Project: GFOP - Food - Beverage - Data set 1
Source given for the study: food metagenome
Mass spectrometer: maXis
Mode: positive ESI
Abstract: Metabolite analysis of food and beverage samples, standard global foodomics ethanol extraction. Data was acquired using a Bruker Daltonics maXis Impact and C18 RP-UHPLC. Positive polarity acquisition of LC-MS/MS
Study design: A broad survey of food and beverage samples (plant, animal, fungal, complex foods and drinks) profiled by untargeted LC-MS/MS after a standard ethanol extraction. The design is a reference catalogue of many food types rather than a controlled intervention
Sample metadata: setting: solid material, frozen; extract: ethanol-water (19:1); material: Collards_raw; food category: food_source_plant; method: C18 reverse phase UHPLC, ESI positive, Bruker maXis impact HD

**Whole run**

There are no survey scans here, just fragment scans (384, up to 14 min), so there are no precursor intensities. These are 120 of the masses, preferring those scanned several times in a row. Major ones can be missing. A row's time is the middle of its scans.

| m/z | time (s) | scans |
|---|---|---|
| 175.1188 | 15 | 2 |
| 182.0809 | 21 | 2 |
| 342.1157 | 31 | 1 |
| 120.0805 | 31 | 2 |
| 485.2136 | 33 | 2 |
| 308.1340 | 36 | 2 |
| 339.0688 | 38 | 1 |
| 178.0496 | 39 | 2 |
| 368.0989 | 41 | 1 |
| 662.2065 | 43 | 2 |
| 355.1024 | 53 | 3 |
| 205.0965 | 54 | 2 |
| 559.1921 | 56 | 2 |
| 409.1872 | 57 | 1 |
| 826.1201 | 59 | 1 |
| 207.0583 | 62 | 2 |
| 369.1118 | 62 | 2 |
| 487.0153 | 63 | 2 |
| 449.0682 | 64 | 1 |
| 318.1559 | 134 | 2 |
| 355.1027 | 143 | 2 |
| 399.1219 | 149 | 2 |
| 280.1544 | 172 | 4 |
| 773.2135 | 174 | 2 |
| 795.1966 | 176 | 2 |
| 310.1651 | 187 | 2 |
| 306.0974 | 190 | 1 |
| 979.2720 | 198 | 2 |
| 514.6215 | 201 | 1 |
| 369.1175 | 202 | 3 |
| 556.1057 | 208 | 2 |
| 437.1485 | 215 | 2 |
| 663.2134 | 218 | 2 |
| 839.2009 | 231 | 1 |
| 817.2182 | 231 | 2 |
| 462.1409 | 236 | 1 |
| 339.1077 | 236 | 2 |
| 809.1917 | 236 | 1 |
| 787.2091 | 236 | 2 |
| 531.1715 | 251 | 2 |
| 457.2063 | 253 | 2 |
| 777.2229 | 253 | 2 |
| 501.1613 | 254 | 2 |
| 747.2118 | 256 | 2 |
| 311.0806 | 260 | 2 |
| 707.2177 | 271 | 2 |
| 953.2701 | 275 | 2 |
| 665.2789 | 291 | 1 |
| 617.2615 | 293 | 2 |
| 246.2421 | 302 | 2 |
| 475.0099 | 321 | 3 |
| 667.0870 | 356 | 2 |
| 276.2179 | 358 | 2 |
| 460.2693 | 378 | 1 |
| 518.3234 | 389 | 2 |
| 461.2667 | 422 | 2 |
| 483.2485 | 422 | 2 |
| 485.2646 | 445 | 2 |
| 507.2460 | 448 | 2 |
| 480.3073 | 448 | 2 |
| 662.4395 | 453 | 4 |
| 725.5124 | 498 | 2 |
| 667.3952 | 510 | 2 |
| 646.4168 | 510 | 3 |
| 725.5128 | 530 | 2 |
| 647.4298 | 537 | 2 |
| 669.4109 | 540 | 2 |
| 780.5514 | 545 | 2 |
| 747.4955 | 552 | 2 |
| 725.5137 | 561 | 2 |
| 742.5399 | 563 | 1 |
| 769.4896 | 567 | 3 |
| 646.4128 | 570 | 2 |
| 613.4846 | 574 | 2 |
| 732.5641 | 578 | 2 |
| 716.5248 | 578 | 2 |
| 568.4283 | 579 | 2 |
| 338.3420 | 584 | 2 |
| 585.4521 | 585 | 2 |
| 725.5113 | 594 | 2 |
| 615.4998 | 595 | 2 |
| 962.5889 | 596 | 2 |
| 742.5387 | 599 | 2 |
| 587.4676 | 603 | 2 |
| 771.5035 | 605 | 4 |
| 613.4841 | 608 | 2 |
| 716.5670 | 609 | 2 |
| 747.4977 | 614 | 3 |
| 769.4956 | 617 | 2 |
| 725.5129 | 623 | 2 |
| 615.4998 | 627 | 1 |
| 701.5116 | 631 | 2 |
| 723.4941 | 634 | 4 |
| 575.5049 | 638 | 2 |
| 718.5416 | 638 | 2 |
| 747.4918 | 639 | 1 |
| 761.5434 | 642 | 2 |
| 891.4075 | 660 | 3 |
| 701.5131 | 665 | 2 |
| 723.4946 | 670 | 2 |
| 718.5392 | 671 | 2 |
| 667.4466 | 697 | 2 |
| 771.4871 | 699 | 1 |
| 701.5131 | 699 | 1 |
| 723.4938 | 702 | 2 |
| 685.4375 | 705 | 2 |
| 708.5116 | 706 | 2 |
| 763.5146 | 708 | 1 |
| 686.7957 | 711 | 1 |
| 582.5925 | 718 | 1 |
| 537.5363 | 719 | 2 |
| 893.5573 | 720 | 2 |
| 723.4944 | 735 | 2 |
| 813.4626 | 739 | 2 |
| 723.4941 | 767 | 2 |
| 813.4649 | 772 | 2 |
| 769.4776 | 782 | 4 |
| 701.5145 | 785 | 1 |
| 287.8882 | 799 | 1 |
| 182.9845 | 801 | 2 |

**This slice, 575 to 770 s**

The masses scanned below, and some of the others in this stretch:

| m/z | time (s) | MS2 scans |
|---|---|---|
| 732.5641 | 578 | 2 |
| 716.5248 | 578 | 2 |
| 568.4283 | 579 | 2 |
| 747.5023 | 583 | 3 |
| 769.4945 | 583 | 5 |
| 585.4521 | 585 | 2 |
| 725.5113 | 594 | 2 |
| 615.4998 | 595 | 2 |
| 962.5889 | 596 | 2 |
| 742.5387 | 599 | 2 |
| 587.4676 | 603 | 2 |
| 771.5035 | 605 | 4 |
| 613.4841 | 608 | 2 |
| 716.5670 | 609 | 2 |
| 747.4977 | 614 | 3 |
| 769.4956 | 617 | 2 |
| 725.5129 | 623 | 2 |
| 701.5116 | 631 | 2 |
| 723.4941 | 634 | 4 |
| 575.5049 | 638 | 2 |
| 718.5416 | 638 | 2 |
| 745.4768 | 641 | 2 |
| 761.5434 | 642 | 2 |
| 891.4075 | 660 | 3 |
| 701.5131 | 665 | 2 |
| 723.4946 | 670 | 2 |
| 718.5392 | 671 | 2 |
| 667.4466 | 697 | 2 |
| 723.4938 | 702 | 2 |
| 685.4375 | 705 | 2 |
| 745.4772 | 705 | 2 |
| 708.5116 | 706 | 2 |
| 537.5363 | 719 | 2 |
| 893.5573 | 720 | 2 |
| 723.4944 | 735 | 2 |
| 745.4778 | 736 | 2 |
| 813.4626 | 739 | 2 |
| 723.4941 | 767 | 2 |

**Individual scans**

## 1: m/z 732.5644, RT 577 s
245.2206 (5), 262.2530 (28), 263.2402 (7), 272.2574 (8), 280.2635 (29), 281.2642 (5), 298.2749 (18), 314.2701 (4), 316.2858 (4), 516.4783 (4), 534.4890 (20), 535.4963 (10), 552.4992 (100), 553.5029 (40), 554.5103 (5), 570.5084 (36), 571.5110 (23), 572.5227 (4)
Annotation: Ion C40H78NO10+, likely [M+H]+ of C40H77NO10; structure open. Likely class: Sphingolipids.
Annotated peaks:
262.2530 C18H32N+
272.2574 C16H34NO2+
280.2635 C18H34NO+
298.2749 C18H36NO2+
316.2858 C18H38NO3+
534.4890 C34H64NO3+
552.4992 C34H66NO4+
554.5103 C34H68NO4+
570.5084 C34H68NO5+
571.5110 C38H67O3+

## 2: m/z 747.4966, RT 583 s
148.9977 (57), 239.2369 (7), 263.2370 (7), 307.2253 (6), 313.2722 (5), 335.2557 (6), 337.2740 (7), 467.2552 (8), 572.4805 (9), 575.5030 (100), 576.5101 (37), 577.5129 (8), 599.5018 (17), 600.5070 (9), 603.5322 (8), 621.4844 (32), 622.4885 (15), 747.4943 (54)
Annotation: Tentatively CCCCCC=CCC=CCCCCCCCC(=O)OCC(COP(=O)(O)OCC)OC(=O)CCCCCCCC=CCC=CCCCCC or a related isomer (C41H73O8P, [M+Na]+).
Candidates for C41H73O8P [M+Na]+, with the chance of each:
CCCCCC=CCC=CCCCCCCCC(=O)OCC(COP(=O)(O)OCC)OC(=O)CCCCCCCC=CCC=CCCCCC, p=44%
not listed, p=56%
Annotated peaks:
148.9977 C2H7NaO4P+
239.2369 C16H31O+
263.2370 C18H31O+
313.2722 C19H37O3+
337.2740 C21H37O3+
747.4943 C41H73NaO8P+ (precursor)

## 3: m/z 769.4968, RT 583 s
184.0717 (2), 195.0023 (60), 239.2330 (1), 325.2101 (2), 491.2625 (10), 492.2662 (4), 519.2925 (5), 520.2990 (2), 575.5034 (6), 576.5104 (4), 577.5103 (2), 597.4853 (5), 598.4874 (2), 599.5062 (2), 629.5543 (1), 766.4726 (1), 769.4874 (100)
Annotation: Formula: undetermined. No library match. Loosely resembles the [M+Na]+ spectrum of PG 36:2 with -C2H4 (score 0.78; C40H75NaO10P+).

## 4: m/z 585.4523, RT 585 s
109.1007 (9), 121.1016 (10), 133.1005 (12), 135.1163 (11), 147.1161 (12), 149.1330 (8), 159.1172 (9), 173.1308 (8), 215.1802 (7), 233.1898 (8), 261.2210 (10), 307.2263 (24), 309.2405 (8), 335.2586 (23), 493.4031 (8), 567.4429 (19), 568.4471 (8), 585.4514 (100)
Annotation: Ion formula C37H61O5+; adduct and structure open.
Annotated peaks:
109.1007 C8H13+
121.1016 C9H13+
133.1005 C10H13+
135.1163 C10H15+
147.1161 C11H15+
149.1330 C11H17+
159.1172 C12H15+
215.1802 C16H23+
233.1898 C16H25O+
261.2210 C18H29O+
307.2263 C19H31O3+
309.2405 C19H33O3+
335.2586 C21H35O3+
493.4031 C34H53O2+
567.4429 C37H59O4+
585.4514 C37H61O5+ (precursor)

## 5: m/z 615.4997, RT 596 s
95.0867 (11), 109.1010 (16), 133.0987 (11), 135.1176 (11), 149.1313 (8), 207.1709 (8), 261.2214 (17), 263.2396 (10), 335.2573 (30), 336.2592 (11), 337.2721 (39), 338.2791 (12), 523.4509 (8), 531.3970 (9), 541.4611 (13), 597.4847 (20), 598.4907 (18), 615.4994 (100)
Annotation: Best ion formula, uncertain: C39H67O5+.
Annotated peaks:
109.1010 C8H13+
135.1176 C10H15+
149.1313 C11H17+
261.2214 C18H29O+
335.2573 C21H35O3+
337.2721 C21H37O3+
523.4509 C36H59O2+
541.4611 C36H61O3+
597.4847 C39H65O4+
598.4907 C39H66O4+•
615.4994 C39H67O5+ (precursor)

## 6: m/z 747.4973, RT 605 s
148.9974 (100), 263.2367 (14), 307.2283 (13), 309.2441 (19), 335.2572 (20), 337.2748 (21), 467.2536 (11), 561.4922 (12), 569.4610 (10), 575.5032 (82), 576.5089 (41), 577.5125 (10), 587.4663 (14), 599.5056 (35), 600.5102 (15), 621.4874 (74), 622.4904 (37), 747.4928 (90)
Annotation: Tentatively CCCCCC=CCC=CCCCCCCCC(=O)OCC(COP(=O)(O)OCC)OC(=O)CCCCCCCC=CCC=CCCCCC or a related isomer (C41H73O8P, [M+Na]+).
Candidates for C41H73O8P [M+Na]+, with the chance of each:
CCCCCC=CCC=CCCCCCCCC(=O)OCC(COP(=O)(O)OCC)OC(=O)CCCCCCCC=CCC=CCCCCC, p=43%
not listed, p=57%
Annotated peaks:
148.9974 C2H7NaO4P+
263.2367 C18H31O+
337.2748 C21H37O3+
599.5056 C39H67O4+

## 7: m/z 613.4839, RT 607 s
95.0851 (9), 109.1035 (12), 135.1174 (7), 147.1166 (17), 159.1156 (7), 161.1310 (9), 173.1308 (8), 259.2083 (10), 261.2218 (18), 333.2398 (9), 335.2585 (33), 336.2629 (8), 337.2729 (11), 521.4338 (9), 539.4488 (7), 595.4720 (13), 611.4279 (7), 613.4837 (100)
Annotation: Ion C39H65O5+, likely [M+H]+ of C39H64O5; structure open. Likely class: Glycerolipids.
Annotated peaks:
95.0851 C7H11+
135.1174 C10H15+
147.1166 C11H15+
159.1156 C12H15+
261.2218 C18H29O+
333.2398 C21H33O3+
335.2585 C21H35O3+
337.2729 C21H37O3+
521.4338 C36H57O2+
595.4720 C39H63O4+
613.4837 C39H65O5+ (precursor)

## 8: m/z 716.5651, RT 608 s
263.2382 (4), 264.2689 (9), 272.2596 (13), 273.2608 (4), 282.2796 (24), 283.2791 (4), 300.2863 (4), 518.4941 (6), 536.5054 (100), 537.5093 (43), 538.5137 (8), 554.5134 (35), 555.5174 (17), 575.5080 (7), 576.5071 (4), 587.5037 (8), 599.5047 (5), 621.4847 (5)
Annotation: Ion C40H78NO9+, likely [M+H]+ of C40H77NO9; structure open.
Annotated peaks:
264.2689 C18H34N+
272.2596 C16H34NO2+
282.2796 C18H36NO+
518.4941 C34H64NO2+
536.5054 C34H66NO3+
554.5134 C34H68NO4+
587.5037 C38H67O4+
599.5047 C39H67O4+

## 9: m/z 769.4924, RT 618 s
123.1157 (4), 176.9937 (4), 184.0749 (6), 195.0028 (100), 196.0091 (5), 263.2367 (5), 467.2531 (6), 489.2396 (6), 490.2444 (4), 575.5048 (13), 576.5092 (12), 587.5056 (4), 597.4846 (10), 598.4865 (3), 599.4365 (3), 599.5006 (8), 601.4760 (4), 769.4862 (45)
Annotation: Ion C40H75NaO10P+, likely [M+Na]+ of C40H75O10P; structure open. Likely class: Glycerophospholipids.
Annotated peaks:
195.0028 C3H9NaO6P+
263.2367 C18H31O+
467.2531 C23H41NaO6P+
575.5048 C37H67O4+

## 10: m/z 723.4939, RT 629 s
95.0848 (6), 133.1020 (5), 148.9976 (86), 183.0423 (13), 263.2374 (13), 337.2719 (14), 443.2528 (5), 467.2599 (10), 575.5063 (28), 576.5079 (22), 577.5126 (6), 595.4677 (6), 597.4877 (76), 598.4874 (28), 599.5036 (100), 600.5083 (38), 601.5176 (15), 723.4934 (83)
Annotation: Tentatively 1-palmitoyl-2-linoleoyl-glycero-3-phosphoethanol, CCCCCC=CCC=CCCCCCCCC(=O)OC(COC(=O)CCCCCCCCCCCCCCC)COP(=O)(O)OCC or a related isomer (C39H73O8P, [M+Na]+). A better scan would help confirm this.
Candidates for C39H73O8P [M+Na]+, with the chance of each:
1-palmitoyl-2-linoleoyl-glycero-3-phosphoethanol, CCCCCC=CCC=CCCCCCCCC(=O)OC(COC(=O)CCCCCCCCCCCCCCC)COP(=O)(O)OCC, p=10%
CCCCCC=CCC=CCCCCCCCC(=O)OC(COC(=O)C(C)CCCCCCCCCCCCC)COP(=O)(O)OCC, p=7%
CCCCC=CCC=CCCCCCCCC(=O)OC(COC(=O)CCCCCCCCCCCCCCCC)COP(=O)(O)OCC, p=5%
CCCC=CCC=CCCCCCCCC(=O)OC(COC(=O)CCCCCCCCCCCCCCCCC)COP(=O)(O)OCC, p=3%
not listed, p=75%
Annotated peaks:
95.0848 C7H11+
133.1020 C10H13+
148.9976 C2H7NaO4P+
263.2374 C18H31O+
599.5036 C37H68NaO4+
601.5176 C37H70NaO4+
723.4934 C39H73NaO8P+ (precursor)

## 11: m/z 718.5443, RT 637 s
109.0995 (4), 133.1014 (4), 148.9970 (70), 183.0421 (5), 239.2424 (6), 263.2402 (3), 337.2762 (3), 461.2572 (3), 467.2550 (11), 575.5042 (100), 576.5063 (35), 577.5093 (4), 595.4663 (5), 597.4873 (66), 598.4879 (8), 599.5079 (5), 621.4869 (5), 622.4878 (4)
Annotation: Elutes with scan 10, and the two masses fit one molecule, C39H73O8P, as [M+Na]+ there and [M+NH4]+ here. The ion is then C39H77NO8P+.
Annotated peaks:
183.0421 C5H12O5P+
575.5042 C37H67O4+
595.4663 C32H68O7P+

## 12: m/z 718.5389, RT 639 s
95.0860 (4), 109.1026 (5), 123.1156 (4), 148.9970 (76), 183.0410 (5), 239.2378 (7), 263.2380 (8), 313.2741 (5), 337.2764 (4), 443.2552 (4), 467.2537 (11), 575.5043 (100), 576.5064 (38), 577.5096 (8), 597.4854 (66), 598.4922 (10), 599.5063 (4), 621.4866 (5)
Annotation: Comes out with scan 10, and the two masses fit one molecule, C39H73O8P, as [M+Na]+ there and [M+NH4]+ here. Tentatively 1-palmitoyl-2-linoleoyl-glycero-3-phosphoethanol, CCCCCC=CCC=CCCCCCCCC(=O)OC(COC(=O)CCCCCCCCCCCCCCC)COP(=O)(O)OCC or a related isomer (C39H73O8P, [M+NH4]+). Likely class: Glycerophospholipids.
Annotated peaks:
183.0410 C5H12O5P+
239.2378 C16H31O+
263.2380 C18H31O+
313.2741 C19H37O3+
575.5043 C37H67O4+
597.4854 C32H70O7P+
598.4922 C35H69NO4P+
621.4866 C34H70O7P+

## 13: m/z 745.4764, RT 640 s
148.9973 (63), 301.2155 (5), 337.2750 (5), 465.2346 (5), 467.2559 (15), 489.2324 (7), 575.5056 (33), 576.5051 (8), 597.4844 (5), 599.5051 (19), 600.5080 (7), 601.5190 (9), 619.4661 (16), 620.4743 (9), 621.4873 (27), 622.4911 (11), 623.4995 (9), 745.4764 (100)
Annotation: Best ion formula, uncertain: C41H71NaO8P+. A better scan would help confirm this.
Candidates for C41H71O8P [M+Na]+, with the chance of each:
CCC=CCC=CCC=CCCCCCCCC(=O)OC(COC(=O)CCCCCCCC=CCC=CCCCCC)COP(=O)(O)OCC, p=26%
not listed, p=74%
Annotated peaks:
148.9973 C2H7NaO4P+
301.2155 C20H29O2+
337.2750 C21H37O3+
465.2346 C23H39NaO6P+
467.2559 C25H40O6P+
575.5056 C37H67O4+
599.5051 C39H67O4+
621.4873 C39H66NaO4+
623.4995 C39H68NaO4+

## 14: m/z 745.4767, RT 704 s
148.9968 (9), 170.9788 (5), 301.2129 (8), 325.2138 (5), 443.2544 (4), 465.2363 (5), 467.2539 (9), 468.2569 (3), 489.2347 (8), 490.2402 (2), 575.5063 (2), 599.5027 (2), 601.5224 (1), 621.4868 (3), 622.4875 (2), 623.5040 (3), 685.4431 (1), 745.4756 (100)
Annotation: Ion C41H71NaO8P+, likely [M+Na]+ of C41H71O8P; structure open. A better scan would help confirm this.
Annotated peaks:
148.9968 C2H7NaO4P+
301.2129 C18H30NaO2+
489.2347 C25H39NaO6P+
621.4868 C39H66NaO4+
745.4756 C41H71NaO8P+ (precursor)

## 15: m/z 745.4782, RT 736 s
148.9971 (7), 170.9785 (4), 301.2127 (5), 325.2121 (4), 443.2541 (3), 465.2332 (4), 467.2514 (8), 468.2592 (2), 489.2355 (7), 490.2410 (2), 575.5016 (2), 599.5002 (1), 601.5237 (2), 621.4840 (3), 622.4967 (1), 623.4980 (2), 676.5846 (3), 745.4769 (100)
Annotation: Best ion formula, uncertain: C41H71NaO8P+. This ion alone may not settle the call.
Annotated peaks:
148.9971 C2H7NaO4P+
301.2127 C18H30NaO2+
467.2514 C23H41NaO6P+
489.2355 C25H39NaO6P+
621.4840 C39H66NaO4+
623.4980 C39H68NaO4+
745.4769 C41H71NaO8P+ (precursor)

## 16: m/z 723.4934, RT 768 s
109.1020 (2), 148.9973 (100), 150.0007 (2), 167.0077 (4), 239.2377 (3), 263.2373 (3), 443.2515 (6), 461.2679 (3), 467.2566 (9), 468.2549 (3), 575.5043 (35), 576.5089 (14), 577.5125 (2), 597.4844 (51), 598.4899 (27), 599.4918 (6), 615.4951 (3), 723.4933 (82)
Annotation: Tentatively CCCCCC=CCC=CCCCCCCCC(=O)OCC(COP(=O)(O)OCC)OC(=O)CCCCCCCCCCCCCCC or a related isomer (C39H73O8P, [M+Na]+). Likely class: Glycerophospholipids.
Annotated peaks:
148.9973 C2H7NaO4P+
167.0077 C2H9NaO5P+
443.2515 C21H41NaO6P+
575.5043 C37H67O4+
598.4899 C37H67NaO4+•
723.4933 C39H73NaO8P+ (precursor)

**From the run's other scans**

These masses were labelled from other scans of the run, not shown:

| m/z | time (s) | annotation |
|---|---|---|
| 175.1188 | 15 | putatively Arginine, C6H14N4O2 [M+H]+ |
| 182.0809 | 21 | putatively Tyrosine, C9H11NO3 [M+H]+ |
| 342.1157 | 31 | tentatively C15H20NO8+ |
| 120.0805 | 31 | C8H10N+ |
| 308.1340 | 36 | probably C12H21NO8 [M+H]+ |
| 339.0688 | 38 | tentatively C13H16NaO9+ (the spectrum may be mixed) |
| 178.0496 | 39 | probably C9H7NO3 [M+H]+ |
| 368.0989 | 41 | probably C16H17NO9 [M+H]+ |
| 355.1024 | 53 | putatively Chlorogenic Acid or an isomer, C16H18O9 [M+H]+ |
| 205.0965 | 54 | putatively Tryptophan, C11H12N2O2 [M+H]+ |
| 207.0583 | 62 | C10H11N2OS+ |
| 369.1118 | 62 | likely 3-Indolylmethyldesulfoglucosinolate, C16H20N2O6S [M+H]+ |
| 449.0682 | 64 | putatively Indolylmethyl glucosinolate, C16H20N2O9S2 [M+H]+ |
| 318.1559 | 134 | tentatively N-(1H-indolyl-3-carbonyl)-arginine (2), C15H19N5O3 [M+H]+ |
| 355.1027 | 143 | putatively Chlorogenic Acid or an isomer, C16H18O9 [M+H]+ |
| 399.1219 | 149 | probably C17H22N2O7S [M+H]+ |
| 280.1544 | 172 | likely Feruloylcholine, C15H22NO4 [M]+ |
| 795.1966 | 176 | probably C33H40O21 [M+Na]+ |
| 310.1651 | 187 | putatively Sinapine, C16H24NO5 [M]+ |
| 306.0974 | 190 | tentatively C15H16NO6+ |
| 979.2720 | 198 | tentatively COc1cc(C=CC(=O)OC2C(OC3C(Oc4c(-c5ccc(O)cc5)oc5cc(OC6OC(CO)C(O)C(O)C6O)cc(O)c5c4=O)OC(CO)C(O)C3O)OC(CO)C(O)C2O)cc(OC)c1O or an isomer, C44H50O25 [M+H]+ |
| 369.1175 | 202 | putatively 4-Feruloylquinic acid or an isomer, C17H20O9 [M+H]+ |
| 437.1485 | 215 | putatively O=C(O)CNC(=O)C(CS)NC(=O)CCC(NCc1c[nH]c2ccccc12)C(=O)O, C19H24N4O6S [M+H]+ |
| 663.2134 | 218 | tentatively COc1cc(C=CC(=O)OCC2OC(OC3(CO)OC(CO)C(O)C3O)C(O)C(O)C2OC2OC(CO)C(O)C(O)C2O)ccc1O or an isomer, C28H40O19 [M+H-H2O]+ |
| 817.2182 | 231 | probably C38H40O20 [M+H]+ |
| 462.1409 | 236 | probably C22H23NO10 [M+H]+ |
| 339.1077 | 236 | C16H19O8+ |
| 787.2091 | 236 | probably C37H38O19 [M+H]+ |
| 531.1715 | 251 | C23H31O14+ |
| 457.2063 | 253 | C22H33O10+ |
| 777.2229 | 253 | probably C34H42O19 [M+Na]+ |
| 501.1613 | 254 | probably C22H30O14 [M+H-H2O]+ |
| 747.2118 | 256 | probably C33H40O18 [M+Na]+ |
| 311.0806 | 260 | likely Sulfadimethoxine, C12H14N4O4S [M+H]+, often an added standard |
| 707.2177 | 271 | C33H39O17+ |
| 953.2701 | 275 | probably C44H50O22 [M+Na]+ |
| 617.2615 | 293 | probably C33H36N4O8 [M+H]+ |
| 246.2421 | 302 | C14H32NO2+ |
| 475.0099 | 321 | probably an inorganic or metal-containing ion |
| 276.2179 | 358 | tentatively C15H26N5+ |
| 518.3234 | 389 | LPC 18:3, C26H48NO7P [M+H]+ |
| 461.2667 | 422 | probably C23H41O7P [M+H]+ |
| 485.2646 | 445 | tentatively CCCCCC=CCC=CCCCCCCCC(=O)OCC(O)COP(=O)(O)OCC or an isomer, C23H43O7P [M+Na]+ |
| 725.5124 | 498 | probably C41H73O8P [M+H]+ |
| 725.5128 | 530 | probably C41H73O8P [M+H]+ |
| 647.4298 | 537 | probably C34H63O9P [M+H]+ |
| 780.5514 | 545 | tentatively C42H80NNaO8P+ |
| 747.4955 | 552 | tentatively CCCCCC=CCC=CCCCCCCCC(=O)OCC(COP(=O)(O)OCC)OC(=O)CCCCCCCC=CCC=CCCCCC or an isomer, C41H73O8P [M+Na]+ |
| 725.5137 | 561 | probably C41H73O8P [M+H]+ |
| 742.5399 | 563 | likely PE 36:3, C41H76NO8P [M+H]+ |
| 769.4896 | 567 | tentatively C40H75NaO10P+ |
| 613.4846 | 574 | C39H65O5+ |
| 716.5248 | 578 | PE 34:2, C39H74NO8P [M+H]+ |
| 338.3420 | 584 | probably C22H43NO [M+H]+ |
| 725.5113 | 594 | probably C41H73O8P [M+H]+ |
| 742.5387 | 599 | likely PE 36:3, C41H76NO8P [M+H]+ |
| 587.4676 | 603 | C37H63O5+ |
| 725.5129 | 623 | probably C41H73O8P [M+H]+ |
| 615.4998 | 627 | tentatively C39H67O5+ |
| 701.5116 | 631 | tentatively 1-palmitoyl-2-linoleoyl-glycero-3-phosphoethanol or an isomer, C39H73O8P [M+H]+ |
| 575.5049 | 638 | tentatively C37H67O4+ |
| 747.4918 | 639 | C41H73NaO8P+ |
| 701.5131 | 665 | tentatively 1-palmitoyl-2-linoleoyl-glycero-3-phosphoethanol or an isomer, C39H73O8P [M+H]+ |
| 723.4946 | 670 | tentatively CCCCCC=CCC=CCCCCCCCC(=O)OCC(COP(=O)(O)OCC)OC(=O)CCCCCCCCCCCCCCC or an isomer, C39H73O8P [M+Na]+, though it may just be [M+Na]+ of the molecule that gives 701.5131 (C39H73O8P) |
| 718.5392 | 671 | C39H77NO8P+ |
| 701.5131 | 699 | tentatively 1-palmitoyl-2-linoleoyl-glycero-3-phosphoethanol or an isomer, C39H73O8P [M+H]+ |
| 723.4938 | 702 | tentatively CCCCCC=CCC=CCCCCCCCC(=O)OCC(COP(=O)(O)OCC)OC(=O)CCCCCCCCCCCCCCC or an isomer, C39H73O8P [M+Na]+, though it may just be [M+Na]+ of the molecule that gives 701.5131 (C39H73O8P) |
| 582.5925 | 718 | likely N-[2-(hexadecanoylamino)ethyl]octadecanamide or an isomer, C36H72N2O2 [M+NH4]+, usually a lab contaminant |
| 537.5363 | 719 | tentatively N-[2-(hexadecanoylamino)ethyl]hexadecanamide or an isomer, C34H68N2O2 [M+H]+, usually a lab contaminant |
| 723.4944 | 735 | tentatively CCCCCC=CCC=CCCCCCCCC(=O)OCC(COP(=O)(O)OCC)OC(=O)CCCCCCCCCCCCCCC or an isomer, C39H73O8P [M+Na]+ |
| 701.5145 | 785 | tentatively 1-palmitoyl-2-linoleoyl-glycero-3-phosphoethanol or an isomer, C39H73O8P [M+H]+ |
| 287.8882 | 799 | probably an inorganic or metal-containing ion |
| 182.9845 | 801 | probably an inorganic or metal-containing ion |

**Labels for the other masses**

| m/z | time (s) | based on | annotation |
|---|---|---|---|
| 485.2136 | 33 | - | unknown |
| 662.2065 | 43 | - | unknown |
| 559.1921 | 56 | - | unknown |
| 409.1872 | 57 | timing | probably [2M+H]+ of the molecule that gives 205.0965 (putatively Tryptophan) |
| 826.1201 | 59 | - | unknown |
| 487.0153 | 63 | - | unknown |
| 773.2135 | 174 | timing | probably [M+H]+ of the molecule that gives 795.1966 (C33H40O21) |
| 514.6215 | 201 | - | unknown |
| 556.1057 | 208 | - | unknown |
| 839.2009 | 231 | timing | probably [M+Na]+ of the molecule that gives 817.2182 (C38H40O20) |
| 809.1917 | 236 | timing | probably [M+Na]+ of the molecule that gives 787.2091 (C37H38O19) |
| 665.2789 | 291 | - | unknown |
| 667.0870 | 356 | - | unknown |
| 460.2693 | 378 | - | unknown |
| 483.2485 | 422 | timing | probably [M+Na]+ of the molecule that gives 461.2667 (C23H41O7P) |
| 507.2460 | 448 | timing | probably [M+2Na-H]+ of the molecule that gives 485.2646 (tentatively CCCCCC=CCC=CCCCCCCCC(=O)OCC(O)COP(=O)(O)OCC or an isomer) |
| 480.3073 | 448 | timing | probably [M+NH4]+ of the molecule that gives 485.2646 (tentatively CCCCCC=CCC=CCCCCCCCC(=O)OCC(O)COP(=O)(O)OCC or an isomer) |
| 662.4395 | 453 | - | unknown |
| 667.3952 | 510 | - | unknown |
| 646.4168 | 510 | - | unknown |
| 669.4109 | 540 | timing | probably [M+Na]+ of the molecule that gives 647.4298 (C34H63O9P) |
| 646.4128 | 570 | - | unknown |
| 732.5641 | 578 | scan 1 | probably C40H77NO10 [M+H]+ |
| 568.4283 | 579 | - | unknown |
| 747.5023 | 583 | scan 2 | tentatively CCCCCC=CCC=CCCCCCCCC(=O)OCC(COP(=O)(O)OCC)OC(=O)CCCCCCCC=CCC=CCCCCC or an isomer, C41H73O8P [M+Na]+ |
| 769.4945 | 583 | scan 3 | unknown |
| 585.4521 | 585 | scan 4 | C37H61O5+ |
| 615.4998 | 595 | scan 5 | tentatively C39H67O5+ |
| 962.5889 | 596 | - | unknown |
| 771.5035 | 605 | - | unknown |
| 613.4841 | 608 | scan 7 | probably C39H64O5 [M+H]+ |
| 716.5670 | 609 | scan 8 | probably C40H77NO9 [M+H]+ |
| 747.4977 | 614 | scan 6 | tentatively CCCCCC=CCC=CCCCCCCCC(=O)OCC(COP(=O)(O)OCC)OC(=O)CCCCCCCC=CCC=CCCCCC or an isomer, C41H73O8P [M+Na]+ |
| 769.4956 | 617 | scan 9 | probably C40H75O10P [M+Na]+ |
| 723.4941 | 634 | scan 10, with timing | probably [M+Na]+ of the molecule that gives 718.5416 (C39H73O8P) |
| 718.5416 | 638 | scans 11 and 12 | tentatively 1-palmitoyl-2-linoleoyl-glycero-3-phosphoethanol or an isomer, C39H73O8P [M+NH4]+ |
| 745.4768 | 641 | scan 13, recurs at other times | tentatively C41H71NaO8P+ (perhaps background, or a peak's tail) |
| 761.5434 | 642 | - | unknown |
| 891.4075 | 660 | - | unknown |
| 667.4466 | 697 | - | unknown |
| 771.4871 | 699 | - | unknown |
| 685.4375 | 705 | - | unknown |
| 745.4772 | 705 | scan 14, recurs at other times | probably C41H71O8P [M+Na]+ (perhaps background, or a peak's tail) |
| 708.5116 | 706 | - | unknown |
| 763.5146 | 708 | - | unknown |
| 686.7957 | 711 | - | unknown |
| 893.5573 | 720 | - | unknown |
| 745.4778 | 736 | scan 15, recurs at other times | tentatively C41H71NaO8P+ (perhaps background, or a peak's tail) |
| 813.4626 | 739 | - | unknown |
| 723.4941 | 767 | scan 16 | tentatively CCCCCC=CCC=CCCCCCCCC(=O)OCC(COP(=O)(O)OCC)OC(=O)CCCCCCCCCCCCCCC or an isomer, C39H73O8P [M+Na]+ |
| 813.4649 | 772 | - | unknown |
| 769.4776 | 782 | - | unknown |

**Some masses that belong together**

- At 54 s, 2 masses probably come from one molecule, putatively Tryptophan (C11H12N2O2): 205.0965 [M+H]+ and 409.1872 [2M+H]+.
- At 176 s, 2 masses probably come from one molecule, C33H40O21: 795.1966 [M+Na]+ and 773.2135 [M+H]+.
- At 231 s, 2 masses probably come from one molecule, C38H40O20: 817.2182 [M+H]+ and 839.2009 [M+Na]+.
- At 236 s, 2 masses probably come from one molecule, C37H38O19: 787.2091 [M+H]+ and 809.1917 [M+Na]+.
- At 422 s, 2 masses probably come from one molecule, C23H41O7P: 461.2667 [M+H]+ and 483.2485 [M+Na]+.
- At 445 s, 3 masses probably come from one molecule, tentatively CCCCCC=CCC=CCCCCCCCC(=O)OCC(O)COP(=O)(O)OCC or an isomer (C23H43O7P): 485.2646 [M+Na]+, 480.3073 [M+NH4]+ and 507.2460 [M+2Na-H]+.
- At 537 s, 2 masses probably come from one molecule, C34H63O9P: 647.4298 [M+H]+ and 669.4109 [M+Na]+.
- At 638 s, 2 masses probably come from one molecule, tentatively 1-palmitoyl-2-linoleoyl-glycero-3-phosphoethanol or an isomer (C39H73O8P): 718.5416 [M+NH4]+ and 723.4941 [M+Na]+.